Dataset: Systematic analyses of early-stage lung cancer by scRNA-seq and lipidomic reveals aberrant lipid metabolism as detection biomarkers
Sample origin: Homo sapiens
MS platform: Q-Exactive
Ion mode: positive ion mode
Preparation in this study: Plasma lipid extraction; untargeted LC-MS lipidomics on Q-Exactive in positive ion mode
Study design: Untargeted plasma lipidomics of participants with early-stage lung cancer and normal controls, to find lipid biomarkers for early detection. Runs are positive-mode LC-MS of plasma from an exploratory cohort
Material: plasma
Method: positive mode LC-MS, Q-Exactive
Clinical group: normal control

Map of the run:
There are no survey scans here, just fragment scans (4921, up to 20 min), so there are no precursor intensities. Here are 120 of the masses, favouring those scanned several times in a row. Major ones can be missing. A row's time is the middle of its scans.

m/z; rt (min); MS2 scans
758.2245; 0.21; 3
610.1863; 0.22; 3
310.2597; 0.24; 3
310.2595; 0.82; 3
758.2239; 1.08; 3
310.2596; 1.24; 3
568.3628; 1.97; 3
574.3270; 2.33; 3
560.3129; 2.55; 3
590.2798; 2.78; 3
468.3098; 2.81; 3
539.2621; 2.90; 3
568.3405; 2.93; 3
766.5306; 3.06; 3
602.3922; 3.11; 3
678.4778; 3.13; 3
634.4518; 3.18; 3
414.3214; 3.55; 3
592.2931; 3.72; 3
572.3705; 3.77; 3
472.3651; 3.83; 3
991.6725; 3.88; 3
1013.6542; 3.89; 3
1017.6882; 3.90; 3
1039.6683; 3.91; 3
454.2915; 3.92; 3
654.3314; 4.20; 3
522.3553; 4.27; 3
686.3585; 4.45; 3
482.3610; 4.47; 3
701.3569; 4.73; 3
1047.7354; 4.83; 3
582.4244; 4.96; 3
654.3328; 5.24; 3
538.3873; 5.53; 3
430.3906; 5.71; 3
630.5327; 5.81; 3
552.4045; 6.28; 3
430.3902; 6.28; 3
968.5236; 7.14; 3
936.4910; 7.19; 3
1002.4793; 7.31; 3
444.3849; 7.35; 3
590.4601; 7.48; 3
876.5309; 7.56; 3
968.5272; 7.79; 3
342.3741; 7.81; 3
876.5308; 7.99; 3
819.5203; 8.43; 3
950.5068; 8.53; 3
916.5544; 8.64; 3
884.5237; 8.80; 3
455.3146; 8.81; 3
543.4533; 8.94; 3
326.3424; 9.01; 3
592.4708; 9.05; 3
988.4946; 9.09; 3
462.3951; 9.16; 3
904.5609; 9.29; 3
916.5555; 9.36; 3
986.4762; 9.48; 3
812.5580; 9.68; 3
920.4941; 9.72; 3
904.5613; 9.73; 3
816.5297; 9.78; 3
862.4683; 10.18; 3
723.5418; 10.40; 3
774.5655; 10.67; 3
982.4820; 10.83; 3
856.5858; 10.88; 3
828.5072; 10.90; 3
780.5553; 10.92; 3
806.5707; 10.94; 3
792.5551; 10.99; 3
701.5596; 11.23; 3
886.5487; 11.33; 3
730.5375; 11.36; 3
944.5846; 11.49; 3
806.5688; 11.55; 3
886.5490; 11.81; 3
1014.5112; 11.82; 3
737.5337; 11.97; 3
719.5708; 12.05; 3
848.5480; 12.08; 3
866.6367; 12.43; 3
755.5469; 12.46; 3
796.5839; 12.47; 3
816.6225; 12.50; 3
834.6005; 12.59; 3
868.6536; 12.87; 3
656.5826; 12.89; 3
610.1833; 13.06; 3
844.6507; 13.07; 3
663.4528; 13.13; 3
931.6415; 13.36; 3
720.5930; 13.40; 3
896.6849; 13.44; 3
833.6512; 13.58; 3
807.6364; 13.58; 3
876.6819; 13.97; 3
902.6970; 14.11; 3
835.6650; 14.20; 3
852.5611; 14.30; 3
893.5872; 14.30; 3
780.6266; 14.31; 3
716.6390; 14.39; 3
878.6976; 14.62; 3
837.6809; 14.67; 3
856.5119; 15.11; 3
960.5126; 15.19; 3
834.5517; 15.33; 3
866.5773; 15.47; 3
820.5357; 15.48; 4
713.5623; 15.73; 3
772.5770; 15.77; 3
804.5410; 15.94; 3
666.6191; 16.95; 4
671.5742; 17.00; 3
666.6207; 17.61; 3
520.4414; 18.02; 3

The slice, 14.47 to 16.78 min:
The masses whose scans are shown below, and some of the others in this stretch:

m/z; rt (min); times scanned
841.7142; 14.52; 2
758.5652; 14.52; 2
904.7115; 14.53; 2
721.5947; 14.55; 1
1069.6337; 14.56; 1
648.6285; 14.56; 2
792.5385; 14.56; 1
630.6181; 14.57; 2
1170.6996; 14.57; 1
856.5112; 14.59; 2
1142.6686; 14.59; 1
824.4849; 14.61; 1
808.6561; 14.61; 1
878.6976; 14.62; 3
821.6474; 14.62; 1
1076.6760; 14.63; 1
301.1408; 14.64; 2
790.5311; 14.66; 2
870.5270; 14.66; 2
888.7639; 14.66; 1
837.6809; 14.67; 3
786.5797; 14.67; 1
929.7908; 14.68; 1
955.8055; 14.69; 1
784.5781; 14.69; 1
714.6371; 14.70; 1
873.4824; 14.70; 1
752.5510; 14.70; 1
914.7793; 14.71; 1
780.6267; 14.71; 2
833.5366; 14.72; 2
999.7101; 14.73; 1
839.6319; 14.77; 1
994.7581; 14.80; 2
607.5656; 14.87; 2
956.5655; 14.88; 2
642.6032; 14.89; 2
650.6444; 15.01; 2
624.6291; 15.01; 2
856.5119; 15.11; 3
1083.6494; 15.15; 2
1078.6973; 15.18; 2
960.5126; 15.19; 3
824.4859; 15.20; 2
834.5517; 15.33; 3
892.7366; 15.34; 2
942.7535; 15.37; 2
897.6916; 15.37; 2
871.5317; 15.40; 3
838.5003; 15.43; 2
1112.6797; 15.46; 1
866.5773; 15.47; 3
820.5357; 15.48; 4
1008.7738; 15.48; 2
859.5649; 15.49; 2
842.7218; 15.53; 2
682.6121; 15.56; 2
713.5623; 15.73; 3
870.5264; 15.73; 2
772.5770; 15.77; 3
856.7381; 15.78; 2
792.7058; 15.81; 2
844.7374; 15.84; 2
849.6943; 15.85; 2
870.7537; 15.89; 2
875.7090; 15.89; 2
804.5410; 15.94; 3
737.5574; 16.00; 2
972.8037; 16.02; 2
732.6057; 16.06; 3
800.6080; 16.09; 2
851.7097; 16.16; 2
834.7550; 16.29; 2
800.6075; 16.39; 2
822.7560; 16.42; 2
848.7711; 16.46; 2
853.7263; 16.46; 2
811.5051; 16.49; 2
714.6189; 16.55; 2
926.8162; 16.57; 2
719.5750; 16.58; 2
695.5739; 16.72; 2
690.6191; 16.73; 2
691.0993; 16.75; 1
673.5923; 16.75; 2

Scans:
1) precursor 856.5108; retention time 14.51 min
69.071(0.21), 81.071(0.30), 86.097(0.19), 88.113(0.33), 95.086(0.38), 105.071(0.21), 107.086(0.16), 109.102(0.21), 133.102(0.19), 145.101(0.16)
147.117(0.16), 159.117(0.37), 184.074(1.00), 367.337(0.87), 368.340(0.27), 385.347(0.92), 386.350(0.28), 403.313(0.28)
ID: Fragments with one fitting formula: 109.102 C8H13+, 107.086 C8H11+, 105.071 C8H9+, 95.086 C7H11+, 88.113 C5H14N+, 86.097 C5H12N+, 81.071 C6H9+, 69.071 C5H9+. No confident formula. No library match.

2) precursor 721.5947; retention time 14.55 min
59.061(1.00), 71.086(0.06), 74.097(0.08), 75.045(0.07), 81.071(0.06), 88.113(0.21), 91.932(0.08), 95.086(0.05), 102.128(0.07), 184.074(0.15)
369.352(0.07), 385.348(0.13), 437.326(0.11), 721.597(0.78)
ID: Ion formula C42H82NaO7+; adduct and structure open. Another ion of the same compound would help confirm this. Much of the strong signal is not assigned to this ion.

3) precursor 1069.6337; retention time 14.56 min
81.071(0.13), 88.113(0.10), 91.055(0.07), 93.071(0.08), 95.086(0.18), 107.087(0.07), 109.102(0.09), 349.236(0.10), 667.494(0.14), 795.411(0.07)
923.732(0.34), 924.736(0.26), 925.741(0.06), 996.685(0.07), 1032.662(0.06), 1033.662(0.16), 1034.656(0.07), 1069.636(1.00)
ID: Precursor loses HCl to 1033.662. Fragments with one fitting formula: 109.102 C8H13+, 107.087 C8H11+, 95.086 C7H11+, 93.071 C7H9+, 91.055 C7H7+, 88.113 C5H14N+, 81.071 C6H9+. No confident formula. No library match.

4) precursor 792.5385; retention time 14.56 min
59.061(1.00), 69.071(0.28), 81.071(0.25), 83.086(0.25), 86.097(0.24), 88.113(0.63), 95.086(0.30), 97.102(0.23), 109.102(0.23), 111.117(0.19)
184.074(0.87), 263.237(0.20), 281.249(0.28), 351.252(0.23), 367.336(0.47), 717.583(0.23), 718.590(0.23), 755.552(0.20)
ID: Fragments with one fitting formula: 111.117 C8H15+, 109.102 C8H13+, 97.102 C7H13+, 95.086 C7H11+, 88.113 C5H14N+, 86.097 C5H12N+, 83.086 C6H11+, 81.071 C6H9+, 69.071 C5H9+, 59.061 C2H7N2+. No confident formula. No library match.

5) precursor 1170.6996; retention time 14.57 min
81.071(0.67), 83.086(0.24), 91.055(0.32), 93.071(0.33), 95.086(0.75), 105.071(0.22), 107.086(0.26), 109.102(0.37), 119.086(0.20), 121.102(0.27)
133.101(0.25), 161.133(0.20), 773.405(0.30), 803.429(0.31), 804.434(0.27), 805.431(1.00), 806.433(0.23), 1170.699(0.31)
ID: Fragments with one fitting formula: 121.102 C9H13+, 109.102 C8H13+, 107.086 C8H11+, 105.071 C8H9+, 95.086 C7H11+, 93.071 C7H9+, 91.055 C7H7+, 83.086 C6H11+, 81.071 C6H9+. No confident formula. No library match.

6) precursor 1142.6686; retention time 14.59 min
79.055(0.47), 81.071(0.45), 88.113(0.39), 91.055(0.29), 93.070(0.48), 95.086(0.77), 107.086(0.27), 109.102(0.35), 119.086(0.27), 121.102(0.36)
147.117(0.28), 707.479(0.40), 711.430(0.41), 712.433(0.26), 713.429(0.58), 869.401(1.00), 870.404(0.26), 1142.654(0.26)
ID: Fragments with one fitting formula: 109.102 C8H13+, 107.086 C8H11+, 95.086 C7H11+, 93.070 C7H9+, 91.055 C7H7+, 88.113 C5H14N+, 81.071 C6H9+, 79.055 C6H7+. No confident formula. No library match.

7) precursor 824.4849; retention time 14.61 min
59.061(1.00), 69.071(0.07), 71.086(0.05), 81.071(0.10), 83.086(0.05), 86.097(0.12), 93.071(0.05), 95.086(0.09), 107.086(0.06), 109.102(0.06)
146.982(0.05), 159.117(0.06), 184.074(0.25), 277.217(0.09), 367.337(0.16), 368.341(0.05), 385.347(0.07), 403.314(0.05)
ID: Fragments with one fitting formula: 109.102 C8H13+, 107.086 C8H11+, 95.086 C7H11+, 86.097 C5H12N+, 81.071 C6H9+, 71.086 C5H11+, 69.071 C5H9+, 59.061 C2H7N2+. No confident formula. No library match.

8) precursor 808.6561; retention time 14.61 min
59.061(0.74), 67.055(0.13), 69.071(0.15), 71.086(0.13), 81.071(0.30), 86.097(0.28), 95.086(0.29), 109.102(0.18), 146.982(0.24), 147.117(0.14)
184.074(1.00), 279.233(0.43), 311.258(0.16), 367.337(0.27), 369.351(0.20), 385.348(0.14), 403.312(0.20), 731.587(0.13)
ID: Fragments with one fitting formula: 109.102 C8H13+, 95.086 C7H11+, 86.097 C5H12N+, 81.071 C6H9+, 71.086 C5H11+, 69.071 C5H9+, 67.055 C5H7+, 59.061 C2H7N2+. No confident formula. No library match.

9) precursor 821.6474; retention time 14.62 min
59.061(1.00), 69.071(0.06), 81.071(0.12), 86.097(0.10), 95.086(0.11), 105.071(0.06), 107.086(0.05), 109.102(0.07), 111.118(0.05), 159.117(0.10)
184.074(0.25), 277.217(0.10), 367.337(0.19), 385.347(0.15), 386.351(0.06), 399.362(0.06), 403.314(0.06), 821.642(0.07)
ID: Fragments with one fitting formula: 109.102 C8H13+, 107.086 C8H11+, 105.071 C8H9+, 95.086 C7H11+, 86.097 C5H12N+, 81.071 C6H9+, 69.071 C5H9+, 59.061 C2H7N2+. No confident formula. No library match.

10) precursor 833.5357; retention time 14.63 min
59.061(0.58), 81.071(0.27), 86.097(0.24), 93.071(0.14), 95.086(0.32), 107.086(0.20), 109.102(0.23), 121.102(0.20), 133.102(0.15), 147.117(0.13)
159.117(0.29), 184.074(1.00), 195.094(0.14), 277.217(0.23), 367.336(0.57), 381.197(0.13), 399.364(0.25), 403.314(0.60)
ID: Fragments with one fitting formula: 121.102 C9H13+, 109.102 C8H13+, 107.086 C8H11+, 95.086 C7H11+, 93.071 C7H9+, 86.097 C5H12N+, 81.071 C6H9+, 59.061 C2H7N2+. No confident formula. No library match.

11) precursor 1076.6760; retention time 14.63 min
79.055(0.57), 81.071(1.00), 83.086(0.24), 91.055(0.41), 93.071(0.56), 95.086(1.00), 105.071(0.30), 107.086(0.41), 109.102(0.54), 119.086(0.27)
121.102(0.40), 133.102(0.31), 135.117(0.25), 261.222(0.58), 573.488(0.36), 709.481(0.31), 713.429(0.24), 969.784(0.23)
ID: Fragments with one fitting formula: 133.102 C10H13+, 121.102 C9H13+, 119.086 C9H11+, 109.102 C8H13+, 107.086 C8H11+, 105.071 C8H9+, 95.086 C7H11+, 93.071 C7H9+, 91.055 C7H7+, 83.086 C6H11+, 81.071 C6H9+, 79.055 C6H7+. No confident formula. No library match.

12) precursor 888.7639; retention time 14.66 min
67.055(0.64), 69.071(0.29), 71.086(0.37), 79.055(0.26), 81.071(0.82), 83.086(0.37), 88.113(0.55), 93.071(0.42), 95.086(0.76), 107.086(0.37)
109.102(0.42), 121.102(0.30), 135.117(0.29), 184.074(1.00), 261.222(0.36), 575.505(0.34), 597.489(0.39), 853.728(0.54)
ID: Precursor loses H2O + NH3 to 853.728. Fragments with one fitting formula: 109.102 C8H13+, 107.086 C8H11+, 95.086 C7H11+, 93.071 C7H9+, 88.113 C5H14N+, 83.086 C6H11+, 81.071 C6H9+, 79.055 C6H7+, 71.086 C5H11+, 69.071 C5H9+, 67.055 C5H7+. No confident formula. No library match.

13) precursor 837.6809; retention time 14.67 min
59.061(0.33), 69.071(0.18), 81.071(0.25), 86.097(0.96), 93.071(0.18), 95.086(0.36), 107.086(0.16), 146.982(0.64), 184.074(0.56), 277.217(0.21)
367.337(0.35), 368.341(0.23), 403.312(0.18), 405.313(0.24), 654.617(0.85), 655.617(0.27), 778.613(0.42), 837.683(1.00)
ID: C47H95N2NaO6P+; most likely C47H95N2O6P as [M+Na]+. No structure assigned. (p = 0.87). Likely class: Sphingolipids.
Peak formulas, by exact mass:
  59.061: C2H7N2+
  69.071: C5H9+
  81.071: C6H9+
  86.097: C5H12N+
  93.071: C7H9+
  95.086: C7H11+
  107.086: C8H11+
  778.613: C44H86NNaO6P+
  837.683: precursor

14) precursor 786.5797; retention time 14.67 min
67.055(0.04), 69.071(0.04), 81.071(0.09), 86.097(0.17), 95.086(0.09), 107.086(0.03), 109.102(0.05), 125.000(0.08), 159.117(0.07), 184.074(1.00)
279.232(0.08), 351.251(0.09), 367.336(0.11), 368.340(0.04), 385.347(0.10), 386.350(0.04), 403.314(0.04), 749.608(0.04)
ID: Fragments with one fitting formula: 95.086 C7H11+, 86.097 C5H12N+, 81.071 C6H9+. No confident formula. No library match.

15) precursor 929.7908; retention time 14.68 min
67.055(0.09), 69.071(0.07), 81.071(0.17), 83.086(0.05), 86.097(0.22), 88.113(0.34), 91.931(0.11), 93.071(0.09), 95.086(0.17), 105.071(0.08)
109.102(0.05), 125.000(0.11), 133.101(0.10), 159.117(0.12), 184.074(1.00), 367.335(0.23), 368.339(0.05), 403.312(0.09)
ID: Fragments with one fitting formula: 105.071 C8H9+, 95.086 C7H11+, 93.071 C7H9+, 88.113 C5H14N+, 86.097 C5H12N+, 81.071 C6H9+, 69.071 C5H9+, 67.055 C5H7+. No confident formula. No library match.

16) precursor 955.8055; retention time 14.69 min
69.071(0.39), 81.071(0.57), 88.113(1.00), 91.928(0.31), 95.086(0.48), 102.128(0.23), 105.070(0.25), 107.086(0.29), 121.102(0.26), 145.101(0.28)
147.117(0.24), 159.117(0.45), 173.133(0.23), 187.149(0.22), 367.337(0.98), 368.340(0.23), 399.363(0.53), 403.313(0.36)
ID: Ion formula probably C59H107N2O7+. Another ion of the same compound would help confirm this. (p = 0.54).
Peak formulas, by exact mass:
  69.071: C5H9+
  81.071: C6H9+
  88.113: C5H14N+
  95.086: C7H11+
  102.128: C6H16N+
  105.070: C8H9+
  107.086: C8H11+
  121.102: C9H13+
  145.101: C11H13+
  147.117: C11H15+
  159.117: C12H15+
  173.133: C13H17+
  187.149: C14H19+
  403.313: C28H39N2+

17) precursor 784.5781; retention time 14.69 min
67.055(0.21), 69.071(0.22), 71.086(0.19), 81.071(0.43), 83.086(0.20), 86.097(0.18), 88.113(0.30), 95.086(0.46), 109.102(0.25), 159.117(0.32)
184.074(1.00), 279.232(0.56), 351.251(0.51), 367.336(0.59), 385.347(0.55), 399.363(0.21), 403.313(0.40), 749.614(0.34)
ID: Fragments with one fitting formula: 109.102 C8H13+, 95.086 C7H11+, 88.113 C5H14N+, 86.097 C5H12N+, 83.086 C6H11+, 81.071 C6H9+, 71.086 C5H11+, 69.071 C5H9+, 67.055 C5H7+. No confident formula. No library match.

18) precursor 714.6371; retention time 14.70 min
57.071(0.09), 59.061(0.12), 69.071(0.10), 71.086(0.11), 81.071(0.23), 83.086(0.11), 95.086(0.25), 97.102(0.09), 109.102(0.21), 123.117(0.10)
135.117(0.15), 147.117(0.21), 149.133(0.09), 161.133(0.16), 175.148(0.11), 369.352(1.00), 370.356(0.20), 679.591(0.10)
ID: Ion formula probably C46H84NO4+. (p = 0.76).
Peak formulas, by exact mass:
  57.071: C4H9+
  69.071: C5H9+
  71.086: C5H11+
  81.071: C6H9+
  83.086: C6H11+
  95.086: C7H11+
  97.102: C7H13+
  109.102: C8H13+
  123.117: C9H15+
  135.117: C10H15+
  147.117: C11H15+
  149.133: C11H17+
  161.133: C12H17+
  175.148: C13H19+
  369.352: C27H45+

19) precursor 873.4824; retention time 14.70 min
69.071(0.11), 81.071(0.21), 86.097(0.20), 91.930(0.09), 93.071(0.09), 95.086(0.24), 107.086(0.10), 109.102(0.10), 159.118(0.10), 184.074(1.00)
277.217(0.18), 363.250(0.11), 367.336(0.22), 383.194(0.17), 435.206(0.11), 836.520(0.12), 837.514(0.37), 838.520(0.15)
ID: Precursor loses HCl to 837.514. Fragments with one fitting formula: 159.118 C12H15+, 109.102 C8H13+, 107.086 C8H11+, 95.086 C7H11+, 93.071 C7H9+, 86.097 C5H12N+, 81.071 C6H9+, 69.071 C5H9+. No confident formula. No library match.

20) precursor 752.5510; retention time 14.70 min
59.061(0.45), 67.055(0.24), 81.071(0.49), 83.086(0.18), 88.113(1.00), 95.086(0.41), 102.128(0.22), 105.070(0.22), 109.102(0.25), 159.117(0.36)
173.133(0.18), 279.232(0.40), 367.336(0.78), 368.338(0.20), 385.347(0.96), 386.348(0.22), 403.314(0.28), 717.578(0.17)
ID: Fragments with one fitting formula: 109.102 C8H13+, 105.070 C8H9+, 102.128 C6H16N+, 95.086 C7H11+, 88.113 C5H14N+, 83.086 C6H11+, 81.071 C6H9+, 67.055 C5H7+, 59.061 C2H7N2+. No confident formula. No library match.

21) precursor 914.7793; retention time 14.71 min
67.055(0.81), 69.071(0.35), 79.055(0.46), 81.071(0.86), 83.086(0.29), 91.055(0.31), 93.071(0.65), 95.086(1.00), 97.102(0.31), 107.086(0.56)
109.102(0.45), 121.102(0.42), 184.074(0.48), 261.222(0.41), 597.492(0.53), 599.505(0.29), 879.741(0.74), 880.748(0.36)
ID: Precursor loses H2O + NH3 to 879.741. Fragments with one fitting formula: 109.102 C8H13+, 107.086 C8H11+, 97.102 C7H13+, 95.086 C7H11+, 93.071 C7H9+, 91.055 C7H7+, 83.086 C6H11+, 81.071 C6H9+, 79.055 C6H7+, 69.071 C5H9+, 67.055 C5H7+. No confident formula. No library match.

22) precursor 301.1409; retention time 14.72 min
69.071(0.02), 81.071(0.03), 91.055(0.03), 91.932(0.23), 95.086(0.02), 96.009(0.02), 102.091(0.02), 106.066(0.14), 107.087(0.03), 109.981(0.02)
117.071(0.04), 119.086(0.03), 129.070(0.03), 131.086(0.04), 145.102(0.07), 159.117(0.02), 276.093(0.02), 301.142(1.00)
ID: Fragments with one fitting formula: 145.102 C11H13+, 131.086 C10H11+, 119.086 C9H11+, 117.071 C9H9+, 107.087 C8H11+, 106.066 C7H8N+, 96.009 C4H2NO2+, 95.086 C7H11+, 91.055 C7H7+, 81.071 C6H9+, 69.071 C5H9+. No confident formula. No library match.

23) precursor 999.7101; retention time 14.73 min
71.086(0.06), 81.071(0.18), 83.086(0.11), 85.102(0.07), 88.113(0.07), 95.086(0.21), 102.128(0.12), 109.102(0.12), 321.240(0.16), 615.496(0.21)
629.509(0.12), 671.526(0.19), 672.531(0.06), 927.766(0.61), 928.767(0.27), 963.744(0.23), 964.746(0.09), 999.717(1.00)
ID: Precursor loses HCl to 963.744. Fragments with one fitting formula: 109.102 C8H13+, 102.128 C6H16N+, 95.086 C7H11+, 88.113 C5H14N+, 85.102 C6H13+, 83.086 C6H11+, 81.071 C6H9+, 71.086 C5H11+. No confident formula. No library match.

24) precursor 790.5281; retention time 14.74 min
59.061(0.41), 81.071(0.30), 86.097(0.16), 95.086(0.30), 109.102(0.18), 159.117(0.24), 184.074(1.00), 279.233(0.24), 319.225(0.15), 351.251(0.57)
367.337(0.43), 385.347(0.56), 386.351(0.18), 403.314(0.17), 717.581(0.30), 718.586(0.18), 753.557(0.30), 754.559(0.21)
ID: Ion formula probably C41H77NO11P+. This scan alone may not settle the call. (p = 0.70).
Peak formulas, by exact mass:
  81.071: C6H9+
  86.097: C5H12N+
  95.086: C7H11+
  109.102: C8H13+
  159.117: C12H15+
  279.233: C18H31O2+
  367.337: C27H43+
  385.347: C27H45O+
Candidates for C41H77NO11P [M+H]+, with the chance of each:
  6% CCCCCCCCCCCCCCC(=O)OCC(COP(=O)(O)OCC[N+](C)(C)C)OC(=O)CC=CCC1C(O)CC(O)C1C=CC(O)CCCCC
  5% CCCCCCCCCCCCCCC(=O)OC(COC(=O)CC=CCC1C(O)CC(O)C1C=CC(O)CCCCC)COP(=O)(O)OCC[N+](C)(C)C
  3% CCCCCCCCCCCCCCCC(=O)OCC(COP(=O)(O)OCC[N+](C)(C)C)OC(=O)CCCCCCCC(C=CC=O)OC1CCCCO1
  86% none of these

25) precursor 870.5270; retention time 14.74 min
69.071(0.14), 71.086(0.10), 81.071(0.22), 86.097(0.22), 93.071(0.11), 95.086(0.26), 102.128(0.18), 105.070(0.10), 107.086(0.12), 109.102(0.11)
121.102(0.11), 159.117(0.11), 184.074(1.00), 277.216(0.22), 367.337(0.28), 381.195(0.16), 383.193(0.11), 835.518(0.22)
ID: Fragments with one fitting formula: 121.102 C9H13+, 109.102 C8H13+, 107.086 C8H11+, 105.070 C8H9+, 102.128 C6H16N+, 95.086 C7H11+, 93.071 C7H9+, 86.097 C5H12N+, 81.071 C6H9+, 71.086 C5H11+, 69.071 C5H9+. No confident formula. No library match.

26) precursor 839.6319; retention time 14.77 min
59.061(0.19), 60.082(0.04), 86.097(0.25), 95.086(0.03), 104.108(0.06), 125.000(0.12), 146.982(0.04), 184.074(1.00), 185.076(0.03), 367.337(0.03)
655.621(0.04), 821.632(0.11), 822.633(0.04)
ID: Fragments with one fitting formula: 104.108 C5H14NO+, 86.097 C5H12N+, 59.061 C2H7N2+. No confident formula. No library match.

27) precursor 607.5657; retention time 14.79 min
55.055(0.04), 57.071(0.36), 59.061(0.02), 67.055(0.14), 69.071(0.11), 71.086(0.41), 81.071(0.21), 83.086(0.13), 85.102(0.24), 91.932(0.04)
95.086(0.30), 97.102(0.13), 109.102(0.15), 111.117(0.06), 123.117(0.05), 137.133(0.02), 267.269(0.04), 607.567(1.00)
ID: C39H75O4+; most likely C39H76O5 as [M+H-H2O]+. No structure assigned. (p = 0.88). Likely class: Glycerolipids.
Peak formulas, by exact mass:
  55.055: C4H7+
  57.071: C4H9+
  67.055: C5H7+
  69.071: C5H9+
  71.086: C5H11+
  81.071: C6H9+
  83.086: C6H11+
  85.102: C6H13+
  95.086: C7H11+
  97.102: C7H13+
  109.102: C8H13+
  111.117: C8H15+
  123.117: C9H15+
  137.133: C10H17+
  267.269: C18H35O+
  607.567: precursor

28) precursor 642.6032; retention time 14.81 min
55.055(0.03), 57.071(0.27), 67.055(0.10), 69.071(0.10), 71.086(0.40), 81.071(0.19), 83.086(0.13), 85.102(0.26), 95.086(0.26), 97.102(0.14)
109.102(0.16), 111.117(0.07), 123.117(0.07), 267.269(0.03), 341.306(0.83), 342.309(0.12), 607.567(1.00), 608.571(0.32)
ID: Comes out with scan 27, and together they fit one molecule, C39H76O5, as [M+H-H2O]+ there and [M+NH4]+ here. Level 3: DG 18:0_18:0 | C39H76O5 | [M+NH4]+.
Peak formulas, by exact mass:
  57.071: C4H9+
  67.055: C5H7+
  69.071: C5H9+
  71.086: C5H11+
  81.071: C6H9+
  83.086: C6H11+
  85.102: C6H13+
  95.086: C7H11+
  97.102: C7H13+
  109.102: C8H13+
  111.117: C8H15+
  123.117: C9H15+
  341.306: C21H41O3+
  607.567: C39H75O4+

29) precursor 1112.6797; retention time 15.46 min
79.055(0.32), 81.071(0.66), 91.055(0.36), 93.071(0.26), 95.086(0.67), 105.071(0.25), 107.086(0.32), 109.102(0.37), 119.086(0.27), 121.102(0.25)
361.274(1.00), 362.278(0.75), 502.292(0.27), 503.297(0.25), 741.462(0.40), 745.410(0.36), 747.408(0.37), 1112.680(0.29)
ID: Fragments with one fitting formula: 121.102 C9H13+, 119.086 C9H11+, 109.102 C8H13+, 107.086 C8H11+, 105.071 C8H9+, 95.086 C7H11+, 93.071 C7H9+, 91.055 C7H7+, 81.071 C6H9+, 79.055 C6H7+. No confident formula. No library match.

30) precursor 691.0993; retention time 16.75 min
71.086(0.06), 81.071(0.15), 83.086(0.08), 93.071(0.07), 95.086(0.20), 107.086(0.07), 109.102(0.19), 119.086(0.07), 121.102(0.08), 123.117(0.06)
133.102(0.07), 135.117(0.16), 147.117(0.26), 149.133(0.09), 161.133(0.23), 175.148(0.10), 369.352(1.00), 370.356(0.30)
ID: Fragments with one fitting formula: 123.117 C9H15+, 119.086 C9H11+, 109.102 C8H13+, 107.086 C8H11+, 95.086 C7H11+, 93.071 C7H9+, 83.086 C6H11+, 81.071 C6H9+, 71.086 C5H11+. No confident formula. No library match.

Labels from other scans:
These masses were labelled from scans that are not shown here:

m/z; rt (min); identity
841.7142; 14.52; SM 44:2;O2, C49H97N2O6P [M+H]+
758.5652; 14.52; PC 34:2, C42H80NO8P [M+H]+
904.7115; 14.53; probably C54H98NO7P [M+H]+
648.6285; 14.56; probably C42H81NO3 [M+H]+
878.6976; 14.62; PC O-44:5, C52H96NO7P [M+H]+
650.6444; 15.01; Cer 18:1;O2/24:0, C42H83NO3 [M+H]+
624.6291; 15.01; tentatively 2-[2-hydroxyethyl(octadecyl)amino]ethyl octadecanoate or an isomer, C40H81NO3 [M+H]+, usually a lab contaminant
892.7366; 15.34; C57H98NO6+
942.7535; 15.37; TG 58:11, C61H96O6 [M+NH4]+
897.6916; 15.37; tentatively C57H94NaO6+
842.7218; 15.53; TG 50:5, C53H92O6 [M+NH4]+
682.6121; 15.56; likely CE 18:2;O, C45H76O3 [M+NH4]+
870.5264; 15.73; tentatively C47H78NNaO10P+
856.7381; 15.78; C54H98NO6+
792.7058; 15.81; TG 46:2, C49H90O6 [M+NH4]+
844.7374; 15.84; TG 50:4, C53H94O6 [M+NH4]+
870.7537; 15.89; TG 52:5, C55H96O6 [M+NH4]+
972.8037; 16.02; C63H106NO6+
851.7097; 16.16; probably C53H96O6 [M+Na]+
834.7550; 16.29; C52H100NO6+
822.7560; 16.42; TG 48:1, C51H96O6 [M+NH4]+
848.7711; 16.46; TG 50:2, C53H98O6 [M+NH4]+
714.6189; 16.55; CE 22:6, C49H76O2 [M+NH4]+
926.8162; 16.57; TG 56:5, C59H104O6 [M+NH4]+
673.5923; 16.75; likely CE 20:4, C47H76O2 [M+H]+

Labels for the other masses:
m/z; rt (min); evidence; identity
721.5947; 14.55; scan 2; probably C42H82NaO7+ (the spectrum may be mixed)
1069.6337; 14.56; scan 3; unknown
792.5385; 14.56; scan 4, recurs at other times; unknown (perhaps background, or a peak's tail)
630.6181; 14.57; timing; probably [M+H-H2O]+ of the molecule that gives 648.6285 (C42H81NO3)
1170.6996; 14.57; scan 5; unknown
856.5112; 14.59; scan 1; unknown
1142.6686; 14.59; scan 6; unknown
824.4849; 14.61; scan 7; unknown
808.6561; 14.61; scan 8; unknown
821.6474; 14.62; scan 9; unknown
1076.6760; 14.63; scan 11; unknown
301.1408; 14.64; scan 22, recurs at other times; unknown (perhaps background, or a peak's tail)
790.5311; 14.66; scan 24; tentatively C41H77NO11P+
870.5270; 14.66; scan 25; unknown
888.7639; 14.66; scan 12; unknown
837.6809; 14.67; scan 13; probably C47H95N2O6P [M+Na]+
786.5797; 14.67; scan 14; unknown
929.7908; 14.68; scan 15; unknown
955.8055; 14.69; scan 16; tentatively C59H107N2O7+
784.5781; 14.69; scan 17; unknown
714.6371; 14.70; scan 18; tentatively C46H84NO4+
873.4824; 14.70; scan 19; unknown
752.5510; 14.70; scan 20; unknown
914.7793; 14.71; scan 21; unknown
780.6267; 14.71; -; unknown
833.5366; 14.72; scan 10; unknown
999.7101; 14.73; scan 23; unknown
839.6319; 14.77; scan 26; unknown
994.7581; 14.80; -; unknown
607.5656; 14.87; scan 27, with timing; probably [M+H-H2O]+ of the molecule that gives 642.6032 (DG 18:0_18:0)
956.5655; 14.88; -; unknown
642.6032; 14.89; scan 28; DG 18:0_18:0, C39H76O5 [M+NH4]+
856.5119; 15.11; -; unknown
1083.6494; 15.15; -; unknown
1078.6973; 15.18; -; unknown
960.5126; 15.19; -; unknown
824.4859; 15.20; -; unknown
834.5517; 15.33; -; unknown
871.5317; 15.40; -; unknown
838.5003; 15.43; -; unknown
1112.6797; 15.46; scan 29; unknown
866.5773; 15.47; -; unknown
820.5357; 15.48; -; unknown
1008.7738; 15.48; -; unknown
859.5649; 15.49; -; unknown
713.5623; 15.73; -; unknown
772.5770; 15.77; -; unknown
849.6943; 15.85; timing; probably [M+Na]+ of the molecule that gives 844.7374 (TG 50:4)
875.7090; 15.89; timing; probably [M+Na]+ of the molecule that gives 870.7537 (TG 52:5)
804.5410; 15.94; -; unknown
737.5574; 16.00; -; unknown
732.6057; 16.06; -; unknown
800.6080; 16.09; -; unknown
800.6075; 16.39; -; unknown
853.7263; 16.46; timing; probably [M+Na]+ of the molecule that gives 848.7711 (TG 50:2)
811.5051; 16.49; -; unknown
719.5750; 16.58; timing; probably [M+Na]+ of the molecule that gives 714.6189 (CE 22:6)
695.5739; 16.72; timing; probably [M+Na]+ of the molecule that gives 673.5923 (likely CE 20:4)
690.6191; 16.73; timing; probably [M+NH4]+ of the molecule that gives 673.5923 (likely CE 20:4)
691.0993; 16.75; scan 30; unknown

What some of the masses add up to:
- At 14.56 min, 2 masses probably come from one molecule, C42H81NO3: 648.6285 [M+H]+ and 630.6181 [M+H-H2O]+.
- At 14.89 min, 2 masses probably come from one molecule, DG 18:0_18:0 (C39H76O5): 642.6032 [M+NH4]+ and 607.5656 [M+H-H2O]+.
- At 15.84 min, 2 masses probably come from one molecule, TG 50:4 (C53H94O6): 844.7374 [M+NH4]+ and 849.6943 [M+Na]+.
- At 15.89 min, 2 masses probably come from one molecule, TG 52:5 (C55H96O6): 870.7537 [M+NH4]+ and 875.7090 [M+Na]+.
- At 16.46 min, 2 masses probably come from one molecule, TG 50:2 (C53H98O6): 848.7711 [M+NH4]+ and 853.7263 [M+Na]+.
- At 16.55 min, 2 masses probably come from one molecule, CE 22:6 (C49H76O2): 714.6189 [M+NH4]+ and 719.5750 [M+Na]+.
- At 16.75 min, 3 masses probably come from one molecule, likely CE 20:4 (C47H76O2): 673.5923 [M+H]+, 695.5739 [M+Na]+ and 690.6191 [M+NH4]+.